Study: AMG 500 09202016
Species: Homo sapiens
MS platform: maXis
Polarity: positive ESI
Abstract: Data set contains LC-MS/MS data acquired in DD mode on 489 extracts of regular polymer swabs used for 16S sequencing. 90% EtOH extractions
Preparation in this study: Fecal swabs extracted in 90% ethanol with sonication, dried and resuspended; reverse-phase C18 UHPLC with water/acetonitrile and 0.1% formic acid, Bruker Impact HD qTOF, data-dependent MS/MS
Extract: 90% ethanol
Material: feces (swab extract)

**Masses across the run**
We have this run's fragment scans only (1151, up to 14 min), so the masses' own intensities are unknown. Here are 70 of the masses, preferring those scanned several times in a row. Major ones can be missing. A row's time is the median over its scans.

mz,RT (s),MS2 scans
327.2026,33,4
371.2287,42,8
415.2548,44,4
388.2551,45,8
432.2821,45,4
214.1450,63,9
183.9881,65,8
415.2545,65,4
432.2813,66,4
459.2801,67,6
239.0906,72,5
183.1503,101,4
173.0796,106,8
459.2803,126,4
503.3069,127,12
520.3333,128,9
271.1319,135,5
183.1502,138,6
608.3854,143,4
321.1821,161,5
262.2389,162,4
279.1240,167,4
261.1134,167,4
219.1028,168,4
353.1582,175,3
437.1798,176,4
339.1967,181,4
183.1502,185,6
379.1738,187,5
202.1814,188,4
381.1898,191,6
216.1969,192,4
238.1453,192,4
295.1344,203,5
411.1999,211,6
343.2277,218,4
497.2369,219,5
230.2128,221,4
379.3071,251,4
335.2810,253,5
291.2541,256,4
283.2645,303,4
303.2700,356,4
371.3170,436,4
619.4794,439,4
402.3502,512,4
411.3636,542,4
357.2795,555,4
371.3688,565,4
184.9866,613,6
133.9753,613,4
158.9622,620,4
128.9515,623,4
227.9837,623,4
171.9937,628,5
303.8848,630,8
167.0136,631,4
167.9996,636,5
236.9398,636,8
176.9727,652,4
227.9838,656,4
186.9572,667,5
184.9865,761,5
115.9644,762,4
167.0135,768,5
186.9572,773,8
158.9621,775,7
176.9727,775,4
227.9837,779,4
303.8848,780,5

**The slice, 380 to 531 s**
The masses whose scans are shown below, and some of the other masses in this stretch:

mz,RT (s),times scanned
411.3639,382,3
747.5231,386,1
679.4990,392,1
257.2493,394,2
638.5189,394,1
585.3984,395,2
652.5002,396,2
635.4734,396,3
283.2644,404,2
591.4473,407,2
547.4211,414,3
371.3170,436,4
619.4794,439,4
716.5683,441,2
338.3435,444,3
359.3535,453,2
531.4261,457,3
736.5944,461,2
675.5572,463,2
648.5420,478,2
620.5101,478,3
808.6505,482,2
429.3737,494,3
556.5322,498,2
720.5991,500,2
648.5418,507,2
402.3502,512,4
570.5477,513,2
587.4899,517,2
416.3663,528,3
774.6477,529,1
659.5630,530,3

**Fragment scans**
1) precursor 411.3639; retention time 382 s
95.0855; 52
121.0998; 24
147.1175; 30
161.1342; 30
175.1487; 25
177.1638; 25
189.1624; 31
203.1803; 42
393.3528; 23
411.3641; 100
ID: Likely formula C29H46O ([M+H]+, ion C29H47O+). Estimated probability 0.84.
Annotated peaks:
- 95.0855 = C7H11+
- 147.1175 = C11H15+
- 161.1342 = C12H17+
- 175.1487 = C13H19+
- 177.1638 = C13H21+
- 203.1803 = C15H23+
- 393.3528 = C29H45+ loss of H2O
- 411.3641 = precursor
Ranked candidates for C29H46O [M+H]+:
- 0.29 CC1(C)CCC2CCC3(C)C(=CCC4C5(C)CCC(=O)C(C)(C)C5CCC43C)C2C1
- 0.03 CC1CCC2(C)CCC3(C)C(=CCC4C5(C)CCC(=O)C(C)C5CCC43C)C2C1C
- 0.68 none of these

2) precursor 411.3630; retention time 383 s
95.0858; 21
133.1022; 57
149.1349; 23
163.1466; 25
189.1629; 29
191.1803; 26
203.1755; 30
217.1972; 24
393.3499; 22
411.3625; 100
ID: Tentative composition C29H47O+. Estimated probability 0.86.
Annotated peaks:
- 95.0858 = C7H11+
- 133.1022 = C10H13+
- 189.1629 = C14H21+
- 191.1803 = C14H23+
- 217.1972 = C16H25+
- 393.3499 = C29H45+ loss of H2O
Ranked candidates for C29H46O [M+H]+:
- 0.07 Stigmasta-7,22E,25-trien-3beta-ol, C=C(C)C(C=CC(C)C1CCC2C3=CCC4CC(O)CCC4(C)C3CCC21C)CC
- 0.05 22-Dehydroclerosterol, C=C(C)C(C=CC(C)C1CCC2C3CC=C4CC(O)CCC4(C)C3CCC12C)CC
- 0.88 none of these

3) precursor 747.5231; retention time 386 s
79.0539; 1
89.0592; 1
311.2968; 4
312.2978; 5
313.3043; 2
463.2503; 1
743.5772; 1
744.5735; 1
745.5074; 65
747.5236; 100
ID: Tentative composition C38H76NaO12+.

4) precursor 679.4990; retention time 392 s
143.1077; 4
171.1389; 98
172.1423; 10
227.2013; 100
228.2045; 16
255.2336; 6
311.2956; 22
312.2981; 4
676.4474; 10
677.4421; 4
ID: [M+H]+ of C36H70O11; probably CCCCCCCCCCCC(=O)OCCOCCOCCOCCOCCOCCOCCOCCOC(=O)CCCCCCC or a near isomer. Estimated probability 0.74.
Annotated peaks:
- 143.1077 = C8H15O2+
- 171.1389 = C10H19O2+
- 227.2013 = C14H27O2+
- 255.2336 = C16H31O2+
- 311.2956 = C20H39O2+

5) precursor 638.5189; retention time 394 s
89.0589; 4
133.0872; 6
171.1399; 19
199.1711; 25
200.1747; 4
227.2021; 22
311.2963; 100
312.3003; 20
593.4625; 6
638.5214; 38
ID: [M+NH4]+ of C34H68O9; probably CCCCCCCCCCCCCCCCCC(=O)OCCOCCOCCOCCOCCOCCOCCOCC or a near isomer. Estimated probability 0.72.
Annotated peaks:
- 171.1399 = C10H19O2+
- 199.1711 = C12H23O2+
- 227.2021 = C14H27O2+
- 311.2963 = C20H39O2+
- 593.4625 = C32H65O9+ loss of C2H7N
- 638.5214 = precursor

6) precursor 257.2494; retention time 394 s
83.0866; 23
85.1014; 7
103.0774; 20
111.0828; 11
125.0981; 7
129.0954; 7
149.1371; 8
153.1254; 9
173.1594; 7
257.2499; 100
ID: Tentative composition C16H33O2+.

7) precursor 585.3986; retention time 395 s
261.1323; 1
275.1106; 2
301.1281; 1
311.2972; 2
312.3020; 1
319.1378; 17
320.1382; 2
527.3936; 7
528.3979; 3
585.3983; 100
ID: [M+Na]+ of C30H58O9; probably CCCCCCCCCCCCCCCCCC(=O)OCCOCCOCCOCCOCCOCC(=O)O or a near isomer. Estimated probability 0.71. Likely class: Carboxylic acids and derivatives.
Annotated peaks:
- 275.1106 = C10H20NaO7+
- 311.2972 = C20H39O2+
- 585.3983 = precursor

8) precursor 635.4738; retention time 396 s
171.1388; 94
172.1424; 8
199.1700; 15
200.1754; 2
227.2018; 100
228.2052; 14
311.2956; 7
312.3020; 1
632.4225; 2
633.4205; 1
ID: Tentatively CCCCCCCCCCCC(=O)OCCOCCOCCOCCOCCOCCOCCOC(=O)CCCCCCC or a related isomer (C34H66O10, [M+H]+). Estimated probability 0.69.
Annotated peaks:
- 171.1388 = C10H19O2+
- 199.1700 = C12H23O2+
- 227.2018 = C14H27O2+
- 311.2956 = C20H39O2+

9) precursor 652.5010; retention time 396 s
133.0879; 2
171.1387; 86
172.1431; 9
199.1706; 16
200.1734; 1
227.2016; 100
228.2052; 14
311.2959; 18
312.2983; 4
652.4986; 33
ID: Appears at about the same time as scan 8, and together they fit one molecule, C34H66O10, as [M+H]+ there and [M+NH4]+ here. Tentatively CCCCCCCCCCCC(=O)OCCOCCOCCOCCOCCOCCOCCOC(=O)CCCCCCC or a related isomer (C34H66O10, [M+NH4]+). Estimated probability 0.68. Likely class: Fatty Acyls.
Annotated peaks:
- 171.1387 = C10H19O2+
- 199.1706 = C12H23O2+
- 227.2016 = C14H27O2+
- 311.2959 = C20H39O2+
- 652.4986 = precursor

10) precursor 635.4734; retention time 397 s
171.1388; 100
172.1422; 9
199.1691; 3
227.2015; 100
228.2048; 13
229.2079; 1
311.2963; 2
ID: Tentatively CCCCCCCCCCCC(=O)OCCOCCOCCOCCOCCOCCOCCOC(=O)CCCCCCC or a related isomer (C34H66O10, [M+H]+). Estimated probability 0.69.
Annotated peaks:
- 171.1388 = C10H19O2+
- 227.2015 = C14H27O2+

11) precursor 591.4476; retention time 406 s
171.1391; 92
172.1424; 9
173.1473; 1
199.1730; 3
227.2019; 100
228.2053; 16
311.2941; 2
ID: [M+H]+ of C32H62O9; probably CCCCCCCCCCCC(=O)OCCOCCOCCOCCOCCOCCOC(=O)CCCCCCC or a near isomer. Estimated probability 0.73.
Annotated peaks:
- 171.1391 = C10H19O2+
- 227.2019 = C14H27O2+

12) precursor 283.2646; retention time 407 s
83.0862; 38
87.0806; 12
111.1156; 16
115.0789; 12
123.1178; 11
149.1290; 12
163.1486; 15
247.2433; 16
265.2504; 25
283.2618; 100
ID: Likely formula C18H34O2 ([M+H]+, ion C18H35O2+).

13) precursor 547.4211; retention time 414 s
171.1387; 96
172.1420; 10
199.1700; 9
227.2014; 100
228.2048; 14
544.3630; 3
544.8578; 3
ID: Tentatively CCCCCCCCCCCC(=O)OCCOCCOCCOCCOCCOC(=O)CCCCCCC or a related isomer (C30H58O8, [M+H]+). Estimated probability 0.70. Likely class: Glycerolipids.
Annotated peaks:
- 171.1387 = C10H19O2+
- 199.1700 = C12H23O2+
- 227.2014 = C14H27O2+

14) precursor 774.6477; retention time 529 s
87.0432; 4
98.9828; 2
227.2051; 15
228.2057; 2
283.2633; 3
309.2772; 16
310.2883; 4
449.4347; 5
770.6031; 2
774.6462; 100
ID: By mass alone: 87.0432 C4H7O2+. Formula: undetermined. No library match.

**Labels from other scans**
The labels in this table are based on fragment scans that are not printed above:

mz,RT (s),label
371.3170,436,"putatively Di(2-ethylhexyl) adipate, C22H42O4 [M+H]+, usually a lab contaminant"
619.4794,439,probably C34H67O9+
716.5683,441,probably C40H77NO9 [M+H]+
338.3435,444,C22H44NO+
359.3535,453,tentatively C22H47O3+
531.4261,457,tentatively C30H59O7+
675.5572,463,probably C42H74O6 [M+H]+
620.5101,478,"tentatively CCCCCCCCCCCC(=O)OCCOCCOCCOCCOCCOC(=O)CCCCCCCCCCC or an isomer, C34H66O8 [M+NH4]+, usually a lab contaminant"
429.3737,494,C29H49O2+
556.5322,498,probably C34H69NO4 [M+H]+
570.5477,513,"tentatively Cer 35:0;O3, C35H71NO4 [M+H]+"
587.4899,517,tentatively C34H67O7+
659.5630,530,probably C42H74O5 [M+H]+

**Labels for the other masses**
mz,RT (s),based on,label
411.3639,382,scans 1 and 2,probably C29H46O [M+H]+
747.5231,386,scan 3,tentatively C38H76NaO12+
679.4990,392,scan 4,"likely CCCCCCCCCCCC(=O)OCCOCCOCCOCCOCCOCCOCCOCCOC(=O)CCCCCCC or an isomer, C36H70O11 [M+H]+, usually a lab contaminant"
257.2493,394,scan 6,tentatively C16H33O2+
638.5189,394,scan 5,"likely CCCCCCCCCCCCCCCCCC(=O)OCCOCCOCCOCCOCCOCCOCCOCC or an isomer, C34H68O9 [M+NH4]+, usually a lab contaminant"
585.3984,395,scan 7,"likely CCCCCCCCCCCCCCCCCC(=O)OCCOCCOCCOCCOCCOCC(=O)O or an isomer, C30H58O9 [M+Na]+, usually a lab contaminant"
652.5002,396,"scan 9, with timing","probably [M+NH4]+ of the molecule that gives 635.4734 (C34H66O10), usually a lab contaminant"
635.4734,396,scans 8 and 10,"tentatively CCCCCCCCCCCC(=O)OCCOCCOCCOCCOCCOCCOCCOC(=O)CCCCCCC or an isomer, C34H66O10 [M+H]+, usually a lab contaminant"
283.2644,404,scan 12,probably C18H34O2 [M+H]+
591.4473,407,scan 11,"likely CCCCCCCCCCCC(=O)OCCOCCOCCOCCOCCOCCOC(=O)CCCCCCC or an isomer, C32H62O9 [M+H]+, usually a lab contaminant"
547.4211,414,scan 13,"tentatively CCCCCCCCCCCC(=O)OCCOCCOCCOCCOCCOC(=O)CCCCCCC or an isomer, C30H58O8 [M+H]+, usually a lab contaminant"
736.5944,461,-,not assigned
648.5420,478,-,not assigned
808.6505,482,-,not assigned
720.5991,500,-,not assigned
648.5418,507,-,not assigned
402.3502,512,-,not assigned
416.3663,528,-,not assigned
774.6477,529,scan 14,not assigned

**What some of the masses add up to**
- At 396 s, 2 masses probably come from one molecule, tentatively CCCCCCCCCCCC(=O)OCCOCCOCCOCCOCCOCCOCCOC(=O)CCCCCCC or an isomer (C34H66O10), usually a lab contaminant: 635.4734 [M+H]+ and 652.5002 [M+NH4]+.